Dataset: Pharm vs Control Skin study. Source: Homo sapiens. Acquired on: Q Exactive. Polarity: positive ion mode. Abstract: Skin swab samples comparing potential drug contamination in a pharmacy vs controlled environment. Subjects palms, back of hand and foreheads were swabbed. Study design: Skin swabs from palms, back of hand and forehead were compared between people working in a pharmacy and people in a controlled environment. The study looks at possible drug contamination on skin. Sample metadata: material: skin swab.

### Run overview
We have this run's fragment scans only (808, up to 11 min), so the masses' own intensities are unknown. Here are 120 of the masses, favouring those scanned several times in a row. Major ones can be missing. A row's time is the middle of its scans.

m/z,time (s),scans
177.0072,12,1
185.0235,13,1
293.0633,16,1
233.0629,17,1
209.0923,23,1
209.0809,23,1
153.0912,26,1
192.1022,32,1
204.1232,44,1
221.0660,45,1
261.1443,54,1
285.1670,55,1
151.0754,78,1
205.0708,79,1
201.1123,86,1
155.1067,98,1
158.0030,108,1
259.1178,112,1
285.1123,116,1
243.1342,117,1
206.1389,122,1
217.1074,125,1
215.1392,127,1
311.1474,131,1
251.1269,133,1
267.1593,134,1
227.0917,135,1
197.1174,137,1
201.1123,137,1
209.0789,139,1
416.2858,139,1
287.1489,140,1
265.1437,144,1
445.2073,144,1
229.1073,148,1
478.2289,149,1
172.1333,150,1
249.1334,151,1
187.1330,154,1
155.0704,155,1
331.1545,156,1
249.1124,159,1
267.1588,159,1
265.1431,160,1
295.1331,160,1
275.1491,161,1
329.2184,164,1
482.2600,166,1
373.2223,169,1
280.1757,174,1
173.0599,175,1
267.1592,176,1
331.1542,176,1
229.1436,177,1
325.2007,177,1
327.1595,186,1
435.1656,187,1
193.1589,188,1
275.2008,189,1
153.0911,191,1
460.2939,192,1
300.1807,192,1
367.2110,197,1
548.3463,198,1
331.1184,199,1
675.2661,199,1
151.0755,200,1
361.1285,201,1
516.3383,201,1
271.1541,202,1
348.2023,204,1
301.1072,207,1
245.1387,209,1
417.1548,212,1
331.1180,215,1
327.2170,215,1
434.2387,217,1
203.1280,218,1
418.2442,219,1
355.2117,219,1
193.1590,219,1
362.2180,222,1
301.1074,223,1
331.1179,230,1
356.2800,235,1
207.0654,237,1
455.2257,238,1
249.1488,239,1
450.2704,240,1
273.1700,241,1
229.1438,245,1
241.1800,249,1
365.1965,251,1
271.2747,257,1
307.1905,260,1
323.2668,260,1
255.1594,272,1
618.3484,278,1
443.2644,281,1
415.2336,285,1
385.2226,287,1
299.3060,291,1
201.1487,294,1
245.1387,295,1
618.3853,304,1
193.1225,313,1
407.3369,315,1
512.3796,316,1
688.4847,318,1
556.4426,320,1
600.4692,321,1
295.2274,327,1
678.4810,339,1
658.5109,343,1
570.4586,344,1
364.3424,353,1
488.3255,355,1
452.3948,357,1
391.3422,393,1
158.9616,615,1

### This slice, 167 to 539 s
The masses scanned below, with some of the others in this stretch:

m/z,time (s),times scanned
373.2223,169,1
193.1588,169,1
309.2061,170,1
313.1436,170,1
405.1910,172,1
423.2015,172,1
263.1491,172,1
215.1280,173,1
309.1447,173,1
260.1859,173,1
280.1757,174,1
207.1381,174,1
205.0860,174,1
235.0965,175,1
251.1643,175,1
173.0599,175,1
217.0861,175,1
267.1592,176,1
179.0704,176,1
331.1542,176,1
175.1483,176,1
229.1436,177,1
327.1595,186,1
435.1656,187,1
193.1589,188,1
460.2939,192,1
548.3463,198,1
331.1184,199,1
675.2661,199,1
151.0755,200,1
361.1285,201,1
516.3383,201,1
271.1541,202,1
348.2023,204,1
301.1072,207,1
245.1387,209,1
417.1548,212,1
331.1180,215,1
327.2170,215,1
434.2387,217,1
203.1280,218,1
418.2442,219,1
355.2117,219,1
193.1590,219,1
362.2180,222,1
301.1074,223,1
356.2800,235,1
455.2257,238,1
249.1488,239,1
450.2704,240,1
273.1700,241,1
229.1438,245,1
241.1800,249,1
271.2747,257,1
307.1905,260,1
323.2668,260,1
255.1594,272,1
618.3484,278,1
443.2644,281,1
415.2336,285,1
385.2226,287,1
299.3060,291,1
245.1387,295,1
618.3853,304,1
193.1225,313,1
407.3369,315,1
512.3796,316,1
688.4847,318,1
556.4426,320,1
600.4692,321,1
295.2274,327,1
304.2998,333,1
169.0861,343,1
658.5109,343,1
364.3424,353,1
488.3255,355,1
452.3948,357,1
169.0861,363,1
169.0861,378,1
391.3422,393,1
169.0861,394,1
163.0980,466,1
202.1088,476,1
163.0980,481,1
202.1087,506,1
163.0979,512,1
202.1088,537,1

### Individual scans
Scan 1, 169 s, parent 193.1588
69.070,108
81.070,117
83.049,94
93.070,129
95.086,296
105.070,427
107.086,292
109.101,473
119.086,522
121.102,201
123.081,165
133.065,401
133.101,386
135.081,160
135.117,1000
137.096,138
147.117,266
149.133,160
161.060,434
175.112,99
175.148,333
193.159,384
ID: Ion formula C13H21O+; adduct and structure open. Estimated probability 1.00.
Peak formulas, by exact mass:
69.070 C5H9+
81.070 C6H9+
83.049 C5H7O+
93.070 C7H9+
95.086 C7H11+ (C6H10O lost)
105.070 C8H9+ (C5H12O lost)
107.086 C8H11+ (C5H10O lost)
109.101 C8H13+ (C5H8O lost)
119.086 C9H11+ (C4H10O lost)
121.102 C9H13+ (C4H8O lost)
123.081 C8H11O+ (C5H10 lost)
133.101 C10H13+ (C3H8O lost)
135.081 C9H11O+ (C4H10 lost)
135.117 C10H15+ (C3H6O lost)
137.096 C9H13O+ (C4H8 lost)
147.117 C11H15+ (C2H6O lost)
149.133 C11H17+ (C2H4O lost)
175.148 C13H19+ (H2O lost)
193.159 precursor

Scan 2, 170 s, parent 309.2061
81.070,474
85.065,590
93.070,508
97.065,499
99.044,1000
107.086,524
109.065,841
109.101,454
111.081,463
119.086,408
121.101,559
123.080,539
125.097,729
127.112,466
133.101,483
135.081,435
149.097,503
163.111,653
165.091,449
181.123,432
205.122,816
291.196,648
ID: Ion formula C18H29O4+; adduct and structure open. Estimated probability 1.00.
Peak formulas, by exact mass:
81.070 C6H9+
85.065 C5H9O+
93.070 C7H9+
97.065 C6H9O+
99.044 C5H7O2+
107.086 C8H11+
109.065 C7H9O+
109.101 C8H13+
111.081 C7H11O+
119.086 C9H11+
121.101 C9H13+
123.080 C8H11O+
125.097 C8H13O+
127.112 C8H15O+
133.101 C10H13+
135.081 C9H11O+
149.097 C10H13O+
163.111 C11H15O+
165.091 C10H13O2+
181.123 C11H17O2+
205.122 C13H17O2+
291.196 C18H27O3+ (H2O lost)

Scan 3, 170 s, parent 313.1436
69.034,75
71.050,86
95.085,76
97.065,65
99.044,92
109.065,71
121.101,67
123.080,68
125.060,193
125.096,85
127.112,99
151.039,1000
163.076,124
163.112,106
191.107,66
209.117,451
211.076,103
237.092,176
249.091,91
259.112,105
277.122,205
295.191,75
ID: Ion formula C19H21O4+; adduct and structure open. Estimated probability 0.98.
Peak formulas, by exact mass:
69.034 C4H5O+
71.050 C4H7O+
95.085 C7H11+
97.065 C6H9O+
99.044 C5H7O2+
109.065 C7H9O+
121.101 C9H13+
123.080 C8H11O+
125.060 C7H9O2+
125.096 C8H13O+
127.112 C8H15O+
151.039 C8H7O3+
163.076 C10H11O2+
163.112 C11H15O+
191.107 C12H15O2+
209.117 C12H17O3+
211.076 C14H11O2+
237.092 C16H13O2+ (C3H8O2 lost)
249.091 C17H13O2+
259.112 C19H15O+ (3 H2O lost)
277.122 C19H17O2+ (2 H2O lost)

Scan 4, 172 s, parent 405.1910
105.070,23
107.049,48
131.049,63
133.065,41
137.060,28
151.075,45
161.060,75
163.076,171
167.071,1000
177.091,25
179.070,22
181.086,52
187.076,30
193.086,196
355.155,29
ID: Ion formula C22H29O7+; adduct and structure open. Estimated probability 1.00.
Peak formulas, by exact mass:
107.049 C7H7O+
131.049 C9H7O+
133.065 C9H9O+
151.075 C9H11O2+
161.060 C10H9O2+
163.076 C10H11O2+
167.071 C9H11O3+
181.086 C10H13O3+
193.086 C11H13O3+

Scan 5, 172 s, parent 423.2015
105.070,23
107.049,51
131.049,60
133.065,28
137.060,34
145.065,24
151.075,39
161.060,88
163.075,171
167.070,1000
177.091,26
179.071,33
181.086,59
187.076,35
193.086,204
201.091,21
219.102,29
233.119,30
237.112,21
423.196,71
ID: Tentatively 5,5'-Dimethoxysecoisolariciresinol, COc1cc(CC(CO)C(CO)Cc2cc(OC)c(O)c(OC)c2)cc(OC)c1O (C22H30O8, [M+H]+). Estimated probability 0.56. Class: Dibenzylbutane lignans.
Peak formulas, by exact mass:
107.049 C7H7O+
131.049 C9H7O+
161.060 C10H9O2+
163.075 C10H11O2+
167.070 C9H11O3+
181.086 C10H13O3+
193.086 C11H13O3+
Chance of each structure for C22H30O8 [M+H]+:
56% 5,5'-Dimethoxysecoisolariciresinol, COc1cc(CC(CO)C(CO)Cc2cc(OC)c(O)c(OC)c2)cc(OC)c1O
4% COc1cc(CC(O)C(O)CC(O)CCc2cc(OC)c(O)c(OC)c2)ccc1O
40% not listed

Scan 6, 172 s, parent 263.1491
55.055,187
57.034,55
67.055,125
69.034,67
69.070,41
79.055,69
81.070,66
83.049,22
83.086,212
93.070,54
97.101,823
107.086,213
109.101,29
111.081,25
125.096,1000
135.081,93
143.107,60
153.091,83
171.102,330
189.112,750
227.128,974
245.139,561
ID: Level 3: C12H22O6 | [M+H]+ | MG 9:1;O2 or isomer.
Peak formulas, by exact mass:
55.055 C4H7+
57.034 C3H5O+
67.055 C5H7+
69.034 C4H5O+
69.070 C5H9+
79.055 C6H7+
81.070 C6H9+
83.049 C5H7O+
83.086 C6H11+
93.070 C7H9+
97.101 C7H13+
107.086 C8H11+
109.101 C8H13+
111.081 C7H11O+
125.096 C8H13O+
135.081 C9H11O+
143.107 C8H15O2+
153.091 C9H13O2+
171.102 C9H15O3+ (C3H8O3 lost)
189.112 C9H17O4+ (C3H6O2 lost)
227.128 C12H19O4+ (2 H2O lost)
245.139 C12H21O5+ (H2O lost)

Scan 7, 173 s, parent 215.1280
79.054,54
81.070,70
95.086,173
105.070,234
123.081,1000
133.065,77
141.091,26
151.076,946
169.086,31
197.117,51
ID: Ion formula C11H19O4+; adduct and structure open. Estimated probability 1.00.
Peak formulas, by exact mass:
79.054 C6H7+
81.070 C6H9+
95.086 C7H11+
105.070 C8H9+
123.081 C8H11O+ (C3H8O3 lost)
133.065 C9H9O+
151.076 C9H11O2+
197.117 C11H17O3+ (H2O lost)

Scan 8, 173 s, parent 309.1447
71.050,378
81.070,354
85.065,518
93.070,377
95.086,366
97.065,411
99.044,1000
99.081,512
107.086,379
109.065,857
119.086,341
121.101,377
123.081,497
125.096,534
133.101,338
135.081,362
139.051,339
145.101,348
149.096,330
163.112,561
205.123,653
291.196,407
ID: Ion formula probably C15H21N2O5+. Estimated probability 0.63.
Peak formulas, by exact mass:
71.050 C4H7O+
81.070 C6H9+
85.065 C5H9O+
93.070 C7H9+
95.086 C7H11+
97.065 C6H9O+
99.044 C5H7O2+
99.081 C6H11O+
107.086 C8H11+
109.065 C7H9O+
119.086 C9H11+
121.101 C9H13+
123.081 C8H11O+
125.096 C8H13O+
133.101 C10H13+
135.081 C9H11O+
139.051 C6H7N2O2+
145.101 C11H13+
149.096 C10H13O+
163.112 C11H15O+
205.123 C13H17O2+

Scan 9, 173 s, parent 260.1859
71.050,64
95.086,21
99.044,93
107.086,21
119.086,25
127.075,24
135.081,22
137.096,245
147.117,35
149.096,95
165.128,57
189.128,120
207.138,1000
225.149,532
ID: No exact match. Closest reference: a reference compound, CC(C)(O)C1CC=C(CCO)C(O)C1 ([M+NH4]+ 218.1751), shifted by +42.0106 (+C2H2O). So [M+NH4]+ of C13H22O4. The scaffold is a hypothesis.
Peak formulas, by exact mass:
95.086 C7H11+
107.086 C8H11+
119.086 C9H11+
135.081 C9H11O+
137.096 C9H13O+
147.117 C11H15+
149.096 C10H13O+
165.128 C11H17O+
189.128 C13H17O+
207.138 C13H19O2+ (2 H2O + NH3 lost)
225.149 C13H21O3+ (H2O + NH3 lost)

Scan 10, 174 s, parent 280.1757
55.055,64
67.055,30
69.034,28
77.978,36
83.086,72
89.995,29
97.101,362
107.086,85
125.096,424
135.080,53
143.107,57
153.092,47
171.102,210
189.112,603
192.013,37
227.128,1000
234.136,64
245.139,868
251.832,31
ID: Appears at about the same time as scan 6, and together they fit one molecule, C12H22O6, as [M+H]+ there and [M+NH4]+ here. The ion is then C12H26NO6+.
Peak formulas, by exact mass:
55.055 C4H7+
83.086 C6H11+
97.101 C7H13+
107.086 C8H11+
125.096 C8H13O+
135.080 C9H11O+
143.107 C8H15O2+
153.092 C9H13O2+
171.102 C9H15O3+
189.112 C9H17O4+ (C3H9NO2 lost)
227.128 C12H19O4+ (2 H2O + NH3 lost)
245.139 C12H21O5+ (H2O + NH3 lost)

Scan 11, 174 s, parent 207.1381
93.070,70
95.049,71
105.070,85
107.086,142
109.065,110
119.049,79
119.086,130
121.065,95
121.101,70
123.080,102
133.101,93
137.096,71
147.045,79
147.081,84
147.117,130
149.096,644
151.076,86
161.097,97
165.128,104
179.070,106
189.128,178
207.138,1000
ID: Appears at about the same time as scan 9, and together they fit one molecule, C13H22O4, as [M+NH4]+ there and [M+H-2H2O]+ here. So this ion is probably C13H19O2+.
Peak formulas, by exact mass:
93.070 C7H9+
95.049 C6H7O+
105.070 C8H9+
107.086 C8H11+
109.065 C7H9O+ (C6H10O lost)
119.049 C8H7O+ (C5H12O lost)
119.086 C9H11+ (C4H8O2 lost)
121.065 C8H9O+ (C5H10O lost)
121.101 C9H13+ (C4H6O2 lost)
123.080 C8H11O+ (C5H8O lost)
133.101 C10H13+ (C3H6O2 lost)
137.096 C9H13O+ (C4H6O lost)
147.081 C10H11O+ (C3H8O lost)
147.117 C11H15+ (C2H4O2 lost)
149.096 C10H13O+ (C3H6O lost)
151.076 C9H11O2+ (C4H8 lost)
161.097 C11H13O+ (C2H6O lost)
165.128 C11H17O+ (C2H2O lost)
189.128 C13H17O+ (H2O lost)
207.138 precursor

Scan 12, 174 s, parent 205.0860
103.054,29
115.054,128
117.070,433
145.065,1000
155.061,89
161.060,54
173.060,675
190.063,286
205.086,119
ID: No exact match. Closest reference: Sinapyl alcohol, COc1cc(C=CCO)cc(OC)c1O ([M+H-H2O]+ 193.0859), shifted by +12.0000 (+C). That gives C12H13O3+. The link is tentative.
Peak formulas, by exact mass:
103.054 C8H7+
115.054 C9H7+ (C3H6O3 lost)
117.070 C9H9+ (C3H4O3 lost)
145.065 C10H9O+ (C2H4O2 lost)
161.060 C10H9O2+ (C2H4O lost)
173.060 C11H9O2+ (CH4O lost)
205.086 precursor

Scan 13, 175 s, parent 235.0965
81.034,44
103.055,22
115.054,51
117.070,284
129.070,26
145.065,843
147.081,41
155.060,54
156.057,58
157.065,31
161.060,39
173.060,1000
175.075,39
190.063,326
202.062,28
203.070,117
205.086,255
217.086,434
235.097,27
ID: Ion formula C13H15O4+; adduct and structure open. Possibly formed in the source. Estimated probability 1.00.
Peak formulas, by exact mass:
81.034 C5H5O+
115.054 C9H7+
117.070 C9H9+
145.065 C10H9O+ (C3H6O3 lost)
147.081 C10H11O+ (C3H4O3 lost)
173.060 C11H9O2+ (C2H6O2 lost)
190.063 C11H10O3+•
203.070 C12H11O3+ (CH4O lost)
205.086 C12H13O3+ (CH2O lost)
217.086 C13H13O3+ (H2O lost)
235.097 precursor

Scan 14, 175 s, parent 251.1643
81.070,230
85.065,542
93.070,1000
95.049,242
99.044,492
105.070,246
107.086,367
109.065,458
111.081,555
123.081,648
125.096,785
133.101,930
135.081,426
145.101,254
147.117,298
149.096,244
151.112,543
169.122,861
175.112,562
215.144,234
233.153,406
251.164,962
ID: Ion formula C15H23O3+; adduct and structure open. Estimated probability 1.00.
Peak formulas, by exact mass:
81.070 C6H9+
85.065 C5H9O+
93.070 C7H9+
95.049 C6H7O+
99.044 C5H7O2+
105.070 C8H9+
107.086 C8H11+
109.065 C7H9O+
111.081 C7H11O+
123.081 C8H11O+
125.096 C8H13O+
133.101 C10H13+
135.081 C9H11O+
145.101 C11H13+
147.117 C11H15+
149.096 C10H13O+
151.112 C10H15O+
169.122 C10H17O2+ (C5H6O lost)
175.112 C12H15O+ (C3H8O2 lost)
215.144 C15H19O+ (2 H2O lost)
233.153 C15H21O2+ (H2O lost)
251.164 precursor

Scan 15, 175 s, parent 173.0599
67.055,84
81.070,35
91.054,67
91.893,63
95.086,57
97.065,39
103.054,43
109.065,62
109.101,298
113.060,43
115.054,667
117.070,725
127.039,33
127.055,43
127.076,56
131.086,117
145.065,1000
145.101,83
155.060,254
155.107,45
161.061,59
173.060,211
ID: Ion formula C11H9O2+; adduct and structure open. Estimated probability 1.00.
Peak formulas, by exact mass:
91.054 C7H7+ (C4H2O2 lost)
103.054 C8H7+ (C3H2O2 lost)
115.054 C9H7+ (C2H2O2 lost)
117.070 C9H9+ (C2O2 lost)
127.055 C10H7+ (CH2O2 lost)
145.065 C10H9O+ (CO lost)
173.060 precursor

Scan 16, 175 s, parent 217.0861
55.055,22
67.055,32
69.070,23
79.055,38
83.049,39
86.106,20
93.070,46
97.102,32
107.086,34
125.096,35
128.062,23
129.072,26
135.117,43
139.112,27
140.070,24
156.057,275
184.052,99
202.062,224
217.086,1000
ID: Ion formula C13H13O3+; adduct and structure open. Possibly formed in the source. Estimated probability 1.00.
Peak formulas, by exact mass:
55.055 C4H7+
67.055 C5H7+
69.070 C5H9+
79.055 C6H7+
83.049 C5H7O+
93.070 C7H9+
156.057 C11H8O+•
184.052 C12H8O2+•
202.062 C12H10O3+•
217.086 precursor

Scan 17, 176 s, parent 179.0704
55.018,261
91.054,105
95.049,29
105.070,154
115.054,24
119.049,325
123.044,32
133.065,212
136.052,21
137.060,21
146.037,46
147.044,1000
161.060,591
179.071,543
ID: Neutral formula C10H10O3 ([M+H]+); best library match Coniferyl aldehyde, SMILES COc1cc(C=CC=O)ccc1O. No standard was run, so an isomer is possible. Compound class: Benzenoids > Phenols.
Peak formulas, by exact mass:
55.018 C3H3O+
91.054 C7H7+ benzyl/tropylium
95.049 C6H7O+ (C4H4O2 lost)
105.070 C8H9+ (C2H2O3 lost)
115.054 C9H7+ (CH2O2 + H2O lost)
119.049 C8H7O+ (C2H4O2 lost)
123.044 C7H7O2+ (C3H4O lost)
133.065 C9H9O+ (CH2O2 lost)
137.060 C8H9O2+ (C2H2O lost)
147.044 C9H7O2+ coumaroyl acylium
161.060 C10H9O2+ (H2O lost)
179.071 precursor

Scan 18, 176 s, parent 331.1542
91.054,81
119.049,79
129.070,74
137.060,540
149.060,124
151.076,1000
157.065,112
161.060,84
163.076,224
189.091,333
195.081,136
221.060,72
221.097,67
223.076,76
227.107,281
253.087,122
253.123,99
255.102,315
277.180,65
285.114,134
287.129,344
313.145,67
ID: Ion formula C19H23O5+; adduct and structure open. Estimated probability 1.00.
Peak formulas, by exact mass:
91.054 C7H7+
119.049 C8H7O+
129.070 C10H9+
137.060 C8H9O2+
149.060 C9H9O2+
151.076 C9H11O2+
157.065 C11H9O+
161.060 C10H9O2+
163.076 C10H11O2+
189.091 C12H13O2+
195.081 C14H11O+
221.097 C16H13O+
227.107 C15H15O2+
253.087 C16H13O3+
253.123 C17H17O2+ (C2H6O3 lost)
255.102 C16H15O3+ (C3H8O2 lost)
287.129 C17H19O4+ (C2H4O lost)
313.145 C19H21O4+ (H2O lost)

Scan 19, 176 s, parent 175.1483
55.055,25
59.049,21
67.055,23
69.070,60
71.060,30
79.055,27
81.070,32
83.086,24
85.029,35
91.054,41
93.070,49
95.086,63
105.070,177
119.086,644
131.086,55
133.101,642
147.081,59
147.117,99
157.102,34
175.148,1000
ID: Ion formula C13H19+; adduct and structure open. Estimated probability 1.00.
Peak formulas, by exact mass:
69.070 C5H9+
79.055 C6H7+ (C7H12 lost)
81.070 C6H9+ (C7H10 lost)
91.054 C7H7+ (C6H12 lost)
93.070 C7H9+ (C6H10 lost)
95.086 C7H11+ (C6H8 lost)
105.070 C8H9+ (C5H10 lost)
119.086 C9H11+ (C4H8 lost)
131.086 C10H11+ (C3H8 lost)
133.101 C10H13+ (C3H6 lost)
147.117 C11H15+ (C2H4 lost)
175.148 precursor
Chance of each structure for C13H20O [M+H-H2O]+:
12% 2,5,5-trimethyl-1,3,6,7-tetrahydronaphthalen-2-ol, CC1(O)CC=C2C(=CCCC2(C)C)C1
3% CC1=CC2=CC(O)CC(C)(C)C2CC1 (in silico)
85% not listed

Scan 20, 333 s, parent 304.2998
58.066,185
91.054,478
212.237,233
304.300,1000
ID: Benzododecinium, CCCCCCCCCCCC[N+](C)(C)Cc1ccccc1 or a close isomer (C21H38N, [M]+). Estimated probability 0.97. Class: Benzene and substituted derivatives.
Peak formulas, by exact mass:
58.066 C3H8N+
91.054 C7H7+
212.237 C14H30N+ (C7H8 lost)
304.300 precursor

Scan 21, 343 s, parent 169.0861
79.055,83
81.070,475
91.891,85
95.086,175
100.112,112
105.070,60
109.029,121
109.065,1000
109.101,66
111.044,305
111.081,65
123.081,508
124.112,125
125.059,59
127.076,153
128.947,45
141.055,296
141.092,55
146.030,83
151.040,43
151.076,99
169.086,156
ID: Likely formula C9H12O3 ([M+H]+, ion C9H13O3+). Estimated probability 0.79.
Peak formulas, by exact mass:
79.055 C6H7+ (C3H6O3 lost)
81.070 C6H9+ (C3H4O3 lost)
95.086 C7H11+ (C2H2O3 lost)
105.070 C8H9+ (CH2O2 + H2O lost)
109.029 C6H5O2+ (C3H8O lost)
109.065 C7H9O+ (C2H4O2 lost)
111.044 C6H7O2+ (C3H6O lost)
111.081 C7H11O+ (C2H2O2 lost)
123.081 C8H11O+ (CH2O2 lost)
125.059 C7H9O2+ (C2H4O lost)
127.076 C7H11O2+ (C2H2O lost)
141.055 C7H9O3+ (C2H4 lost)
141.092 C8H13O2+ (CO lost)
151.076 C9H11O2+ (H2O lost)
169.086 precursor
Chance of each structure for C9H12O3 [M+H]+:
24% 3-methyl-2-(3-oxobutyl)-2H-furan-5-one, CC(=O)CCC1OC(=O)C=C1C
8% CC(=O)CCC1=C(C)COC1=O (in silico)
5% 3,5-dimethyl-5-(2-oxopropyl)furan-2-one, CC(=O)CC1(C)C=C(C)C(=O)O1
3% 2-(3-oxobutyl)cyclopentane-1,3-dione, CC(=O)CCC1C(=O)CCC1=O
60% not listed

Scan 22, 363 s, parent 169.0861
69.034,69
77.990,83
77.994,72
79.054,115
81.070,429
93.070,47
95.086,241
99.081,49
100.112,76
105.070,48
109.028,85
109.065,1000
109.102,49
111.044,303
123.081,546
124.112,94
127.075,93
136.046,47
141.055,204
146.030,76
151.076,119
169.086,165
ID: Likely formula C9H12O3 ([M+H]+, ion C9H13O3+). Estimated probability 0.79.
Peak formulas, by exact mass:
69.034 C4H5O+
79.054 C6H7+ (C3H6O3 lost)
81.070 C6H9+ (C3H4O3 lost)
93.070 C7H9+ (C2H4O3 lost)
95.086 C7H11+ (C2H2O3 lost)
99.081 C6H11O+ (C3H2O2 lost)
105.070 C8H9+ (CH2O2 + H2O lost)
109.028 C6H5O2+ (C3H8O lost)
109.065 C7H9O+ (C2H4O2 lost)
111.044 C6H7O2+ (C3H6O lost)
123.081 C8H11O+ (CH2O2 lost)
127.075 C7H11O2+ (C2H2O lost)
141.055 C7H9O3+ (C2H4 lost)
151.076 C9H11O2+ (H2O lost)
169.086 precursor
Chance of each structure for C9H12O3 [M+H]+:
24% 3-methyl-2-(3-oxobutyl)-2H-furan-5-one, CC(=O)CCC1OC(=O)C=C1C
8% CC(=O)CCC1=C(C)COC1=O (in silico)
5% 3,5-dimethyl-5-(2-oxopropyl)furan-2-one, CC(=O)CC1(C)C=C(C)C(=O)O1
3% 2-(3-oxobutyl)cyclopentane-1,3-dione, CC(=O)CCC1C(=O)CCC1=O
60% not listed

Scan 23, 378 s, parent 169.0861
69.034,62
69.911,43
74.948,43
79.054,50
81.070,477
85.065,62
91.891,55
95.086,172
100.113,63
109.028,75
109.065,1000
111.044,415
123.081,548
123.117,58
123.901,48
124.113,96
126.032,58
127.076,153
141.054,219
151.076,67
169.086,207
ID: Likely formula C9H12O3 ([M+H]+, ion C9H13O3+). Estimated probability 0.79.
Peak formulas, by exact mass:
69.034 C4H5O+
79.054 C6H7+ (C3H6O3 lost)
81.070 C6H9+ (C3H4O3 lost)
85.065 C5H9O+ (C4H4O2 lost)
95.086 C7H11+ (C2H2O3 lost)
109.028 C6H5O2+ (C3H8O lost)
109.065 C7H9O+ (C2H4O2 lost)
111.044 C6H7O2+ (C3H6O lost)
123.081 C8H11O+ (CH2O2 lost)
127.076 C7H11O2+ (C2H2O lost)
141.054 C7H9O3+ (C2H4 lost)
151.076 C9H11O2+ (H2O lost)
169.086 precursor
Chance of each structure for C9H12O3 [M+H]+:
24% 3-methyl-2-(3-oxobutyl)-2H-furan-5-one, CC(=O)CCC1OC(=O)C=C1C
8% CC(=O)CCC1=C(C)COC1=O (in silico)
5% 3,5-dimethyl-5-(2-oxopropyl)furan-2-one, CC(=O)CC1(C)C=C(C)C(=O)O1
3% 2-(3-oxobutyl)cyclopentane-1,3-dione, CC(=O)CCC1C(=O)CCC1=O
60% not listed

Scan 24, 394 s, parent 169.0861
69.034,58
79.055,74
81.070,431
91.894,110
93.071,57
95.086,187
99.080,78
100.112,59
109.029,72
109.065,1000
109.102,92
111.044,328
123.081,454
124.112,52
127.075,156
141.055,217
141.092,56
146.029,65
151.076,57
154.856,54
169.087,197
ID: Likely formula C9H12O3 ([M+H]+, ion C9H13O3+). Estimated probability 0.79.
Peak formulas, by exact mass:
69.034 C4H5O+
79.055 C6H7+ (C3H6O3 lost)
81.070 C6H9+ (C3H4O3 lost)
93.071 C7H9+ (C2H4O3 lost)
95.086 C7H11+ (C2H2O3 lost)
99.080 C6H11O+ (C3H2O2 lost)
109.029 C6H5O2+ (C3H8O lost)
109.065 C7H9O+ (C2H4O2 lost)
111.044 C6H7O2+ (C3H6O lost)
123.081 C8H11O+ (CH2O2 lost)
127.075 C7H11O2+ (C2H2O lost)
141.055 C7H9O3+ (C2H4 lost)
151.076 C9H11O2+ (H2O lost)
169.087 precursor
Chance of each structure for C9H12O3 [M+H]+:
24% 3-methyl-2-(3-oxobutyl)-2H-furan-5-one, CC(=O)CCC1OC(=O)C=C1C
8% CC(=O)CCC1=C(C)COC1=O (in silico)
5% 3,5-dimethyl-5-(2-oxopropyl)furan-2-one, CC(=O)CC1(C)C=C(C)C(=O)O1
3% 2-(3-oxobutyl)cyclopentane-1,3-dione, CC(=O)CCC1C(=O)CCC1=O
60% not listed

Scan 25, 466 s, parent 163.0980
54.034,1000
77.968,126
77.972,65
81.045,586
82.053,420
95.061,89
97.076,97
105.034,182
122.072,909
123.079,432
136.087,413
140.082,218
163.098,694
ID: Ion formula C8H11N4+; adduct and structure open. Estimated probability 1.00.
Peak formulas, by exact mass:
54.034 C3H4N+
81.045 C4H5N2+ (C4H6N2 lost)
95.061 C5H7N2+ (C3H4N2 lost)
97.076 C5H9N2+ (C3H2N2 lost)
122.072 C6H8N3+ (C2H3N lost)
123.079 C6H9N3+•
136.087 C7H10N3+ (HCN lost)
163.098 precursor

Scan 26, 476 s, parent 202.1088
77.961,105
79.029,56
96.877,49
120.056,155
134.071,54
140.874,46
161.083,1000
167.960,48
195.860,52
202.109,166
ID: Ion formula C10H12N5+; adduct and structure open. Estimated probability 1.00.
Peak formulas, by exact mass:
79.029 C4H3N2+
120.056 C6H6N3+ (C4H6N2 lost)
134.071 C7H8N3+ (C3H4N2 lost)
161.083 C8H9N4+ (C2H3N lost)
202.109 precursor

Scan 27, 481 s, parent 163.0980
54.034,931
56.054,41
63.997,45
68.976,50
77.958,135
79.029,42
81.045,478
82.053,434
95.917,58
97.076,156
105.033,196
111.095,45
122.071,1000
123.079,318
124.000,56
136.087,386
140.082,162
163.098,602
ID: Ion formula C8H11N4+; adduct and structure open. Estimated probability 1.00.
Peak formulas, by exact mass:
54.034 C3H4N+
79.029 C4H3N2+ (C4H8N2 lost)
81.045 C4H5N2+ (C4H6N2 lost)
97.076 C5H9N2+ (C3H2N2 lost)
122.071 C6H8N3+ (C2H3N lost)
123.079 C6H9N3+•
136.087 C7H10N3+ (HCN lost)
163.098 precursor

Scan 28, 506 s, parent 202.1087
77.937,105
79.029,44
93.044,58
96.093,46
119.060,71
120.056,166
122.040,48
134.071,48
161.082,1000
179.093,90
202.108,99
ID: Ion formula C10H12N5+; adduct and structure open. Estimated probability 1.00.
Peak formulas, by exact mass:
79.029 C4H3N2+
93.044 C5H5N2+
119.060 C7H7N2+ (C3H5N3 lost)
120.056 C6H6N3+ (C4H6N2 lost)
134.071 C7H8N3+ (C3H4N2 lost)
161.082 C8H9N4+ (C2H3N lost)
202.108 precursor

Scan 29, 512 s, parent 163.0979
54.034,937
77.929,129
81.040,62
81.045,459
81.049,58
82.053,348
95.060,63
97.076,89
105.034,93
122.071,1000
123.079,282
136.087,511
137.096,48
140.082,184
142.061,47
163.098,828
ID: Ion formula C8H11N4+; adduct and structure open. Estimated probability 1.00.
Peak formulas, by exact mass:
54.034 C3H4N+
81.045 C4H5N2+ (C4H6N2 lost)
95.060 C5H7N2+ (C3H4N2 lost)
97.076 C5H9N2+ (C3H2N2 lost)
122.071 C6H8N3+ (C2H3N lost)
123.079 C6H9N3+•
136.087 C7H10N3+ (HCN lost)
163.098 precursor

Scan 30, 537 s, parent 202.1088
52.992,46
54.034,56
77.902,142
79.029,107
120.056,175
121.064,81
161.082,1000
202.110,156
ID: Ion formula C10H12N5+; adduct and structure open. Estimated probability 1.00.
Peak formulas, by exact mass:
54.034 C3H4N+
79.029 C4H3N2+
120.056 C6H6N3+ (C4H6N2 lost)
161.082 C8H9N4+ (C2H3N lost)
202.110 precursor

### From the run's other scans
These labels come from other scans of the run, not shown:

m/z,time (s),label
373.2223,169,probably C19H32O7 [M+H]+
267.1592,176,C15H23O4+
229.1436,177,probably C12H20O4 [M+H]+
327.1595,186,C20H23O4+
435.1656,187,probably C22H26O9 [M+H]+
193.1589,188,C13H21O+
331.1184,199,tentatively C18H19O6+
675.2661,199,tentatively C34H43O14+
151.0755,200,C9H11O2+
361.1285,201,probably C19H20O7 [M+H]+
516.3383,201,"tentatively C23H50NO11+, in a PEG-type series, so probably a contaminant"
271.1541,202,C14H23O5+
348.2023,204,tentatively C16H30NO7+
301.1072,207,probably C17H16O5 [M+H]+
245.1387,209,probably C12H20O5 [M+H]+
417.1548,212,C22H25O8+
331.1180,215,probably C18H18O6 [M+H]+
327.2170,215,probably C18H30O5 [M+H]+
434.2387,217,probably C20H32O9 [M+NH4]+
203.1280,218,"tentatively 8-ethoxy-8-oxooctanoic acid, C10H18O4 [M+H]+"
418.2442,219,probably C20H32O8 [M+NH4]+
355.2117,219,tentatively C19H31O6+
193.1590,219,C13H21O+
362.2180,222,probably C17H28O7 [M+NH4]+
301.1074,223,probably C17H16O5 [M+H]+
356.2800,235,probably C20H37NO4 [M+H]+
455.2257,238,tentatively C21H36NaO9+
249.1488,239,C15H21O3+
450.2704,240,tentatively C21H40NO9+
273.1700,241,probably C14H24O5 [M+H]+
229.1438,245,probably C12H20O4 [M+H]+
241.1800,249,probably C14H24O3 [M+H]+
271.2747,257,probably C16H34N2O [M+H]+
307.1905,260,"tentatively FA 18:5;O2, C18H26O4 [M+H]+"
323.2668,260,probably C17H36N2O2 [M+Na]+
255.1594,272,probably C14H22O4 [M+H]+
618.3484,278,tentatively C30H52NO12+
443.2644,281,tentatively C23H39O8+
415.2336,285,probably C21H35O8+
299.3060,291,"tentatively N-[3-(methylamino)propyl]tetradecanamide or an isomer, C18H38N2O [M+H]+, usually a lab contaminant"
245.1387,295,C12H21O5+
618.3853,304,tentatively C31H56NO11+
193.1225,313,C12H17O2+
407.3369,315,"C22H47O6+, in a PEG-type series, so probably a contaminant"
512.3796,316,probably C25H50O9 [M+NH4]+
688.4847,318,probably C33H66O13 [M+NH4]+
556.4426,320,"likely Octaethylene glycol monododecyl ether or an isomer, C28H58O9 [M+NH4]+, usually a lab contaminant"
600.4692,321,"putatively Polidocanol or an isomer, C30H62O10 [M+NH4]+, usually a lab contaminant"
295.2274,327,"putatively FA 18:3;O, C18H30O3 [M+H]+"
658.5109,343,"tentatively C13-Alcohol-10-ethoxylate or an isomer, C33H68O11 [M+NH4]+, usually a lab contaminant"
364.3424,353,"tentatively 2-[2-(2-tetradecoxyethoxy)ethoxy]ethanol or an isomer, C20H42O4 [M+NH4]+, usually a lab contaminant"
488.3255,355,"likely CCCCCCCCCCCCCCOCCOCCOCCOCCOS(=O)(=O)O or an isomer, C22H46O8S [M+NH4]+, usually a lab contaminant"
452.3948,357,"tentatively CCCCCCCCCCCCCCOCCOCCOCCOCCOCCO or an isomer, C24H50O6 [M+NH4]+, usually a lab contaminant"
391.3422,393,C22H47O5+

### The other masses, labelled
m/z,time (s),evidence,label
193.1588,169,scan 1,C13H21O+
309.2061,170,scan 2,C18H29O4+
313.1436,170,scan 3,C19H21O4+
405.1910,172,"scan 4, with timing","probably [M+H-H2O]+ of the molecule that gives 423.2015 (tentatively 5,5'-Dimethoxysecoisolariciresinol)"
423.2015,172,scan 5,"tentatively 5,5'-Dimethoxysecoisolariciresinol, C22H30O8 [M+H]+"
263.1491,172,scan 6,"tentatively MG 9:1;O2 or an isomer, C12H22O6 [M+H]+"
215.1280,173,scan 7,C11H19O4+
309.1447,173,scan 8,tentatively C15H21N2O5+
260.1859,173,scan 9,probably C13H22O4 [M+NH4]+
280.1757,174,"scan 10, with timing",probably [M+NH4]+ of the molecule that gives 263.1491 (tentatively MG 9:1;O2 or an isomer)
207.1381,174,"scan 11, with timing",probably [M+H-2H2O]+ of the molecule that gives 260.1859 (C13H22O4)
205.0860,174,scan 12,C12H13O3+
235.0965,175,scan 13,C13H15O4+
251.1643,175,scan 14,C15H23O3+
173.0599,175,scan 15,C11H9O2+
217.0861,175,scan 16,C13H13O3+
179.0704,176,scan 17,"putatively Coniferyl aldehyde, C10H10O3 [M+H]+"
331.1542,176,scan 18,C19H23O5+
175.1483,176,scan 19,C13H19+
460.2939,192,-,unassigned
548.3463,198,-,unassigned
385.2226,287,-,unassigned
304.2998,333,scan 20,"Benzododecinium or an isomer, C21H38N [M]+, usually a lab contaminant"
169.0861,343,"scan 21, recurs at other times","probably C9H12O3 [M+H]+ (perhaps background, or a peak's tail)"
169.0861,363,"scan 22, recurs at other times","probably C9H12O3 [M+H]+ (perhaps background, or a peak's tail)"
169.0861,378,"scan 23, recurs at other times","probably C9H12O3 [M+H]+ (perhaps background, or a peak's tail)"
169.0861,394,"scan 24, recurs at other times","probably C9H12O3 [M+H]+ (perhaps background, or a peak's tail)"
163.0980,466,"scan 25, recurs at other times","C8H11N4+ (perhaps background, or a peak's tail)"
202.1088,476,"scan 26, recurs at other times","C10H12N5+ (perhaps background, or a peak's tail)"
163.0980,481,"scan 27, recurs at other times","C8H11N4+ (perhaps background, or a peak's tail)"
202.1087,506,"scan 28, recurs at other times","C10H12N5+ (perhaps background, or a peak's tail)"
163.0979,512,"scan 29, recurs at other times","C8H11N4+ (perhaps background, or a peak's tail)"
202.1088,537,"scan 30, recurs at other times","C10H12N5+ (perhaps background, or a peak's tail)"

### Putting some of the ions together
- At 172 s, 2 masses probably come from one molecule, tentatively 5,5'-Dimethoxysecoisolariciresinol (C22H30O8): 423.2015 [M+H]+ and 405.1910 [M+H-H2O]+.
- At 172 s, 2 masses probably come from one molecule, tentatively MG 9:1;O2 or an isomer (C12H22O6): 263.1491 [M+H]+ and 280.1757 [M+NH4]+.
- At 173 s, 2 masses probably come from one molecule, C13H22O4: 260.1859 [M+NH4]+ and 207.1381 [M+H-2H2O]+.